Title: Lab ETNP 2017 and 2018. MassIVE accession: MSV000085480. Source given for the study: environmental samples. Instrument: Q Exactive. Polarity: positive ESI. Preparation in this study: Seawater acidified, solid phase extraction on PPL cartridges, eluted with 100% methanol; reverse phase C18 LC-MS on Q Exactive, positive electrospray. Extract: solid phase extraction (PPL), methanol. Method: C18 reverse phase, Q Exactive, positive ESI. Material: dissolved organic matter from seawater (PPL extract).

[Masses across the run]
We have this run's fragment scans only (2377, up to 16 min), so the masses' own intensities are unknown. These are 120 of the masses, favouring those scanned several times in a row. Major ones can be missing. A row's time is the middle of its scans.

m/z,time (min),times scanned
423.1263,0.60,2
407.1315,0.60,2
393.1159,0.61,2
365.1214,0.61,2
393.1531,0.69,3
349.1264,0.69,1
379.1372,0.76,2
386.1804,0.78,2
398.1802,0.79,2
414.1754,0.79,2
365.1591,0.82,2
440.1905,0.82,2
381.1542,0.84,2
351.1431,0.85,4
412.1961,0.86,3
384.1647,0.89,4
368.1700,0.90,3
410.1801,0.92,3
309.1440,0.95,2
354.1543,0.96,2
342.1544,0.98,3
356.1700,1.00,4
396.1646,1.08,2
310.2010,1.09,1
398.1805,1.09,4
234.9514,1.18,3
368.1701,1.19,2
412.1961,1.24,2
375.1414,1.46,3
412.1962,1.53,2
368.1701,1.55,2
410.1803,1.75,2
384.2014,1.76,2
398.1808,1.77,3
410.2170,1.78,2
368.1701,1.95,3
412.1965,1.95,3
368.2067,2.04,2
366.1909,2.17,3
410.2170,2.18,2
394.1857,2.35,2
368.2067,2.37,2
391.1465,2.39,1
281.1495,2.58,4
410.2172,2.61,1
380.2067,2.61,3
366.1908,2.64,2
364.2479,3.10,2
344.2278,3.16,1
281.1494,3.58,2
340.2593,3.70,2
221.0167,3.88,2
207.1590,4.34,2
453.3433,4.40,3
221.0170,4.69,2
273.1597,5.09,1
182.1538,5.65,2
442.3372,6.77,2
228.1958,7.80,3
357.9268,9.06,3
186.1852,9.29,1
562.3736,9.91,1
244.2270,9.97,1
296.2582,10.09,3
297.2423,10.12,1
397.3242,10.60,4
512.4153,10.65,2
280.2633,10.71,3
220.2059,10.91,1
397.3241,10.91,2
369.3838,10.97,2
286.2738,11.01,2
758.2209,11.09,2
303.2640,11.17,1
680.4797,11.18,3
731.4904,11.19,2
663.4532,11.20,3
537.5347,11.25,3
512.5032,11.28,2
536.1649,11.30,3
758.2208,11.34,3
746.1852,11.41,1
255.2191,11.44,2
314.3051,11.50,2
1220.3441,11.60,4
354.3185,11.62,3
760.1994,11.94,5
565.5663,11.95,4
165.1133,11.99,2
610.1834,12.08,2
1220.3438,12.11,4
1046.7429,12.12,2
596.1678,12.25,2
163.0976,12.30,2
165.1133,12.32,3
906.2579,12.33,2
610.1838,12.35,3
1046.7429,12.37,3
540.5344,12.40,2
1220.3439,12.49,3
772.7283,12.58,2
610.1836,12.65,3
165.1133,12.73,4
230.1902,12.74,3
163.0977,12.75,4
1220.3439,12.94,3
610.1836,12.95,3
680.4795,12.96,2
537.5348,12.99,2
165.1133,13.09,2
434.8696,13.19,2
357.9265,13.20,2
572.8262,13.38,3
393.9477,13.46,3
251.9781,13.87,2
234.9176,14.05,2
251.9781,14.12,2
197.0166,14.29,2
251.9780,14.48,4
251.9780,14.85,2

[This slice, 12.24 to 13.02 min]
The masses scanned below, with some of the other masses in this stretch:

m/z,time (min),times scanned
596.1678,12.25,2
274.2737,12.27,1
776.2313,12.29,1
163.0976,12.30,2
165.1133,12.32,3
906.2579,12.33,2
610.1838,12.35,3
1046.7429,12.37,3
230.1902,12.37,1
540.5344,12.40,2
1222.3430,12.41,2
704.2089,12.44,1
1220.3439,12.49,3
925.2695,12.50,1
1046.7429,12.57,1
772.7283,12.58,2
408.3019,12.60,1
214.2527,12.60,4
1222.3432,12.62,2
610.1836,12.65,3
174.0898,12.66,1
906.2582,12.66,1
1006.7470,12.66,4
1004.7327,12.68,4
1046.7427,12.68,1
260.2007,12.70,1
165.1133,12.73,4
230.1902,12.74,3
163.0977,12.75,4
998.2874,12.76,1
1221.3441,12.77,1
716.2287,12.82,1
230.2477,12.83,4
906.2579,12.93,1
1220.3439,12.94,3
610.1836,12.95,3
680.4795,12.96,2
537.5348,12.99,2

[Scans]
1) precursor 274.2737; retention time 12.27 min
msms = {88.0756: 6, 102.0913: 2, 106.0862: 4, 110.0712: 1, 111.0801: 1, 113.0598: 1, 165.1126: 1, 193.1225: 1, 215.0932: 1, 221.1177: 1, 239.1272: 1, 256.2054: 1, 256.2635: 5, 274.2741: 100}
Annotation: Tentatively Lauryldiethanolamine, CCCCCCCCCCCCN(CCO)CCO or a related isomer (C16H35NO2, [M+H]+).
Assigned peaks:
- 274.2741 C16H36NO2+ precursor
- 256.2635 C16H34NO+ loss of H2O
- 111.0801 C7H11O+
- 106.0862 C4H12NO2+
- 102.0913 C5H12NO+
- 88.0756 C4H10NO+
Candidates, with the chance of each:
- Lauryldiethanolamine, CCCCCCCCCCCCN(CCO)CCO as [M+H]+, p=43%
- Palmitic acid, CCCCCCCCCCCCCCCC(=O)O as [M+NH4]+, p=42%
- other, p=15%

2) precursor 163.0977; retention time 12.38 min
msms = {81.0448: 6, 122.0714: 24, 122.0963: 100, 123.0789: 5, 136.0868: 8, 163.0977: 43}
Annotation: Best ion formula, uncertain: C8H11N4+. Some main peaks are unassigned, so the spectrum may be mixed.

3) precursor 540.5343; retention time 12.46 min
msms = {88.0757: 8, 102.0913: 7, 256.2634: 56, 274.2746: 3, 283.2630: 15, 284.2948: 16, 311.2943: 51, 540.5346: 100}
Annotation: Composition C34H70NO3+; not identified further.
Assigned peaks:
- 540.5346 C34H70NO3+ precursor
- 311.2943 C20H39O2+
- 284.2948 C18H38NO+
- 283.2630 C18H35O2+
- 274.2746 C16H36NO2+
- 256.2634 C16H34NO+
- 102.0913 C5H12NO+
- 88.0757 C4H10NO+

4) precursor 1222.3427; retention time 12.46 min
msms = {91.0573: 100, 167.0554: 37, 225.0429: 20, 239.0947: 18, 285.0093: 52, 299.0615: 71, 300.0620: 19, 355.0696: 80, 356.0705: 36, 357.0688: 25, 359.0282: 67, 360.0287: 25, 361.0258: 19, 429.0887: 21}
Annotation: Reads as siloxane background ion.

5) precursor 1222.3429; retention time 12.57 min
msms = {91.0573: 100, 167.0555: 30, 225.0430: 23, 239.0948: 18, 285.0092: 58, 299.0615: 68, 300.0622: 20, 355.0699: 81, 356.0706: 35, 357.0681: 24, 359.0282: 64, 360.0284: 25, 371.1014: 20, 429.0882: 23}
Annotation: Reads as siloxane background ion.

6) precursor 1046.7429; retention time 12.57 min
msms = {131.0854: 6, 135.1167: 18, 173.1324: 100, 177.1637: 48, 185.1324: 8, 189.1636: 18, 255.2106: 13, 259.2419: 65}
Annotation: By mass alone: 173.1324 C13H17+, 135.1167 C10H15+, 131.0854 C10H11+. Formula: undetermined. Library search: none.

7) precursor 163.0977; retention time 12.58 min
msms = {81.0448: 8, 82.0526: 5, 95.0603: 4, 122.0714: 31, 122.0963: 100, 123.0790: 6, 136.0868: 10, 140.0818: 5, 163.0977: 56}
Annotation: Best ion formula, uncertain: C8H11N4+. Some main peaks are unassigned, so the spectrum may be mixed.

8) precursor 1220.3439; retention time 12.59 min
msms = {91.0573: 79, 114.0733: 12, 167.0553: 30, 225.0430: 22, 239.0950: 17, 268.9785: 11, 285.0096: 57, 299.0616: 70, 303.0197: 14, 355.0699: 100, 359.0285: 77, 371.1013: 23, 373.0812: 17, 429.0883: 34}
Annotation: Reads as siloxane background ion.

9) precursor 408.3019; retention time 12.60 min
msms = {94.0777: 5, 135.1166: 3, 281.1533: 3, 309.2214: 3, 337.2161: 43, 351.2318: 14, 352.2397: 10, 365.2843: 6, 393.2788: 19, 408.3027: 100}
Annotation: Mass differences fit C4H8 to 352.2397. By mass alone: 135.1166 C10H15+. Formula: undetermined. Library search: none.

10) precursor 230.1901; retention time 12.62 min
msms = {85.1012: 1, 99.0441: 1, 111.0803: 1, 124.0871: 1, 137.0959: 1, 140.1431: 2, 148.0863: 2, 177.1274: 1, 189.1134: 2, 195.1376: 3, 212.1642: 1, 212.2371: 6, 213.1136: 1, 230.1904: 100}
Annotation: By mass alone: 85.1012 C6H13+. Formula: undetermined. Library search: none.

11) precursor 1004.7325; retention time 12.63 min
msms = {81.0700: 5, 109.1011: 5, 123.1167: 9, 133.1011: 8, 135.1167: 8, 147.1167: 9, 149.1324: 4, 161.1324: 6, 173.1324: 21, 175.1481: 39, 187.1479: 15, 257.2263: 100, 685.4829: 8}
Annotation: By mass alone: 173.1324 C13H17+, 161.1324 C12H17+, 147.1167 C11H15+, 135.1167 C10H15+, 133.1011 C10H13+, 123.1167 C9H15+, 109.1011 C8H13+, 81.0700 C6H9+. Formula: undetermined. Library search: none.

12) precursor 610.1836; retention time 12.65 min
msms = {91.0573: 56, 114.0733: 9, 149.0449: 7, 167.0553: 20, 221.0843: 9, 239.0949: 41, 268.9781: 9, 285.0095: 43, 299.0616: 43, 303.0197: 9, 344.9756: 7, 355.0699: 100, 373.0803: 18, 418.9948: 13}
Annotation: Reads as siloxane background ion.

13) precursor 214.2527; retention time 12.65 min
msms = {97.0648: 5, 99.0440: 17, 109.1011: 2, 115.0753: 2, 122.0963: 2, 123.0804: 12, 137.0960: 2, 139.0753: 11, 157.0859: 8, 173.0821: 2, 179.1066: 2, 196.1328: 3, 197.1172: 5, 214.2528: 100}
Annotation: Best ion formula, uncertain: C14H32N+. This spectrum alone may not be enough to confirm it.

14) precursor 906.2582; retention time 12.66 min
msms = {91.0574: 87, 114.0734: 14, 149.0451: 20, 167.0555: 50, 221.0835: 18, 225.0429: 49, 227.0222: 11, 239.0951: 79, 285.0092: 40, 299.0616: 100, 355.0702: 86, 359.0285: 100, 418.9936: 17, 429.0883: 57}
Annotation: Reads as siloxane background ion.

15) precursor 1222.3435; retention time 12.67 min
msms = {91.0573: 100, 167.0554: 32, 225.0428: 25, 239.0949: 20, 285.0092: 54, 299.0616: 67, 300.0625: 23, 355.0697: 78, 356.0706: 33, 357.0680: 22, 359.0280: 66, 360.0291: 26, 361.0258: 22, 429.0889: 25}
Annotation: Reads as siloxane background ion.

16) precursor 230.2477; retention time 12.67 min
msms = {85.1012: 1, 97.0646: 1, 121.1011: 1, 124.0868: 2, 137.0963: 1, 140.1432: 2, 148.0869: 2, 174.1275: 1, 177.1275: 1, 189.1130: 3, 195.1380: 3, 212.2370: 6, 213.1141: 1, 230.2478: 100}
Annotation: C14H32NO+; most likely C14H31NO as [M+H]+. No structure assigned.

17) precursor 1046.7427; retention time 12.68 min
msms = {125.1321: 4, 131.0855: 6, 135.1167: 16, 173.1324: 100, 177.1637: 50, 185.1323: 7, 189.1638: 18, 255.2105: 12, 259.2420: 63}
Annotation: By mass alone: 173.1324 C13H17+, 135.1167 C10H15+, 131.0855 C10H11+. Formula: undetermined. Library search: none.

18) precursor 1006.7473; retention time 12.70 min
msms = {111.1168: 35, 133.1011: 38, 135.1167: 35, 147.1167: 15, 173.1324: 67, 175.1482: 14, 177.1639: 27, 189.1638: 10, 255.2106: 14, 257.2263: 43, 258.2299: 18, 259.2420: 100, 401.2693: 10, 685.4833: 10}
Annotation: By mass alone: 173.1324 C13H17+, 147.1167 C11H15+, 135.1167 C10H15+, 133.1011 C10H13+, 111.1168 C8H15+. Formula: undetermined. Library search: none.

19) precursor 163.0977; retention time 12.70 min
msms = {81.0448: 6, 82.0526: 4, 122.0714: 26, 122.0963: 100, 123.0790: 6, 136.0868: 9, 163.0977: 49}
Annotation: Best ion formula, uncertain: C8H11N4+. Some main peaks are unassigned, so the spectrum may be mixed.

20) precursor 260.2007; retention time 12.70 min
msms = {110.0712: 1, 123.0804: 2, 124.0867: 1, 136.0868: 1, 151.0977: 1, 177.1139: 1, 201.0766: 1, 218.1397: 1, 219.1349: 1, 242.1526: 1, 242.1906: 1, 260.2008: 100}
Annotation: C17H26NO+; most likely C17H25NO as [M+H]+. No structure assigned.

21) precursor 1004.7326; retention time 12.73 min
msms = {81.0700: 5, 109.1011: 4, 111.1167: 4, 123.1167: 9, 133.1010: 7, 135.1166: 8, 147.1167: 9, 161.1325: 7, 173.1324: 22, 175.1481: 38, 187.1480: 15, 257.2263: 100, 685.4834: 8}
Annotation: By mass alone: 173.1324 C13H17+, 161.1325 C12H17+, 147.1167 C11H15+, 135.1166 C10H15+, 133.1010 C10H13+, 123.1167 C9H15+, 81.0700 C6H9+. Formula: undetermined. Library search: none.

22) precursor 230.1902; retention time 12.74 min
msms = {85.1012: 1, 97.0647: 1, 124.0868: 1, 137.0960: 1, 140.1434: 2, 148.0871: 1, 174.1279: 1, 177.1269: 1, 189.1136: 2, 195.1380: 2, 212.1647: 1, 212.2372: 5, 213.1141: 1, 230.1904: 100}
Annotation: Mass differences fit C4H8 to 174.1279. By mass alone: 174.1279 C12H16N+, 85.1012 C6H13+. Formula: undetermined. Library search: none.

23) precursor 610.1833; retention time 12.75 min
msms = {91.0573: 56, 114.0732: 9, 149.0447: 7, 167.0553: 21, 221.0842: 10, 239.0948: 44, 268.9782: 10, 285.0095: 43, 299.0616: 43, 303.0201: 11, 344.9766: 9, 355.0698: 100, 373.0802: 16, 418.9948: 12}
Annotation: Reads as siloxane background ion.

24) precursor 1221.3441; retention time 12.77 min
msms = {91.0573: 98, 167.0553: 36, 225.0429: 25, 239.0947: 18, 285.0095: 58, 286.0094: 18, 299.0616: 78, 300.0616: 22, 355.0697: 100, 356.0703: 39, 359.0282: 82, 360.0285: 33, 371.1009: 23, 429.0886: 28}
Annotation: Reads as siloxane background ion.

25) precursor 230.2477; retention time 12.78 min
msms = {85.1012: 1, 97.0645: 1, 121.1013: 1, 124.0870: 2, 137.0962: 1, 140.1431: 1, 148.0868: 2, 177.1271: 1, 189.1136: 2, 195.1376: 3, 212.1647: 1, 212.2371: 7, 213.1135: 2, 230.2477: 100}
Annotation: C14H32NO+; most likely C14H31NO as [M+H]+. No structure assigned.

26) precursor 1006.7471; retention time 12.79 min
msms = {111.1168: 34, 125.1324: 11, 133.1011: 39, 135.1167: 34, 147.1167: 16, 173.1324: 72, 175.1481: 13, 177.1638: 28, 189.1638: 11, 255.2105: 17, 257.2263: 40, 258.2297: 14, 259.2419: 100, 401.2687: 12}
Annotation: By mass alone: 173.1324 C13H17+, 147.1167 C11H15+, 135.1167 C10H15+, 133.1011 C10H13+, 125.1324 C9H17+, 111.1168 C8H15+. Formula: undetermined. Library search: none.

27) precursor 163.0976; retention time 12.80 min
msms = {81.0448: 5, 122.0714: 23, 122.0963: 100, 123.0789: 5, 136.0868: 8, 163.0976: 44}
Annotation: Best ion formula, uncertain: C8H11N4+. Some main peaks are unassigned, so the spectrum may be mixed.

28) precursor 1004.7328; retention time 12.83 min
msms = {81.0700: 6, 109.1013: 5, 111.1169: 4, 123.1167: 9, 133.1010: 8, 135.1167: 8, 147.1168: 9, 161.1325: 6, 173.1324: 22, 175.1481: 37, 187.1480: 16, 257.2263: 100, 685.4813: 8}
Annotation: By mass alone: 173.1324 C13H17+, 161.1325 C12H17+, 147.1168 C11H15+, 135.1167 C10H15+, 133.1010 C10H13+, 123.1167 C9H15+, 81.0700 C6H9+. Formula: undetermined. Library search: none.

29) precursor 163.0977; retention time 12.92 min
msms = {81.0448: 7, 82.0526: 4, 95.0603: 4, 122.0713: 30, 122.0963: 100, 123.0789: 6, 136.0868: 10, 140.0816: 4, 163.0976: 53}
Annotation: Best ion formula, uncertain: C8H11N4+. Some main peaks are unassigned, so the spectrum may be mixed.

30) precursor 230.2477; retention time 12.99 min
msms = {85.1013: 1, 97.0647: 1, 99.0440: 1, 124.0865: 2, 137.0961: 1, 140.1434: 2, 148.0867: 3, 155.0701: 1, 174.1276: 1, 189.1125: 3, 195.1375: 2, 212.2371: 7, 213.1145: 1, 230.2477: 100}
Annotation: C14H32NO+; most likely C14H31NO as [M+H]+. No structure assigned.

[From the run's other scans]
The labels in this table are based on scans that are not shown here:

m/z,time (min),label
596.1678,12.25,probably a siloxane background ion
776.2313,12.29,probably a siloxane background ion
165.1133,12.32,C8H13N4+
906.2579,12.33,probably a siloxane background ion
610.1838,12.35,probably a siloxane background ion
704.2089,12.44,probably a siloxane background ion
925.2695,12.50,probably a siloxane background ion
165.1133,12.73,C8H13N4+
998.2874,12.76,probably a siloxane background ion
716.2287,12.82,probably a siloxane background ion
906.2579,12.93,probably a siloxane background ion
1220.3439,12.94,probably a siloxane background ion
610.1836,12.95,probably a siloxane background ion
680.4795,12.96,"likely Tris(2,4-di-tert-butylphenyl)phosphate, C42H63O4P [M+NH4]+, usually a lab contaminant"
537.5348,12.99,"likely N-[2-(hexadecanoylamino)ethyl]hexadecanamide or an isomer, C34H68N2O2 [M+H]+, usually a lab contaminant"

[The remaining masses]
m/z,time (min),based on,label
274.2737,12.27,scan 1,"tentatively Lauryldiethanolamine or an isomer, C16H35NO2 [M+H]+, usually a lab contaminant"
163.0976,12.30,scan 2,tentatively C8H11N4+ (the spectrum may be mixed)
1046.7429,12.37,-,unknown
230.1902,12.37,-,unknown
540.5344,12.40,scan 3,C34H70NO3+
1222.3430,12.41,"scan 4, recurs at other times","probably a siloxane background ion (perhaps background, or a peak's tail)"
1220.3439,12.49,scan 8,probably a siloxane background ion
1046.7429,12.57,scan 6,unknown
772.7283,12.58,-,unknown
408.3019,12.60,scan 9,unknown
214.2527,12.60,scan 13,tentatively C14H32N+
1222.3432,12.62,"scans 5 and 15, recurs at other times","probably a siloxane background ion (perhaps background, or a peak's tail)"
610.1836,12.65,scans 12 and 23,probably a siloxane background ion
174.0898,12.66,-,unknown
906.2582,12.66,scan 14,probably a siloxane background ion
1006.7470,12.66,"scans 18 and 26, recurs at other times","unknown (perhaps background, or a peak's tail)"
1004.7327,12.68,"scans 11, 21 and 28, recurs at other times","unknown (perhaps background, or a peak's tail)"
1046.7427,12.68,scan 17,unknown
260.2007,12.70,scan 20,probably C17H25NO [M+H]+
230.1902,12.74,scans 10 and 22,unknown
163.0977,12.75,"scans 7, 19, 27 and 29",tentatively C8H11N4+ (the spectrum may be mixed)
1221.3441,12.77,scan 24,probably a siloxane background ion
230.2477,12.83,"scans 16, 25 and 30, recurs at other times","probably C14H31NO [M+H]+ (perhaps background, or a peak's tail)"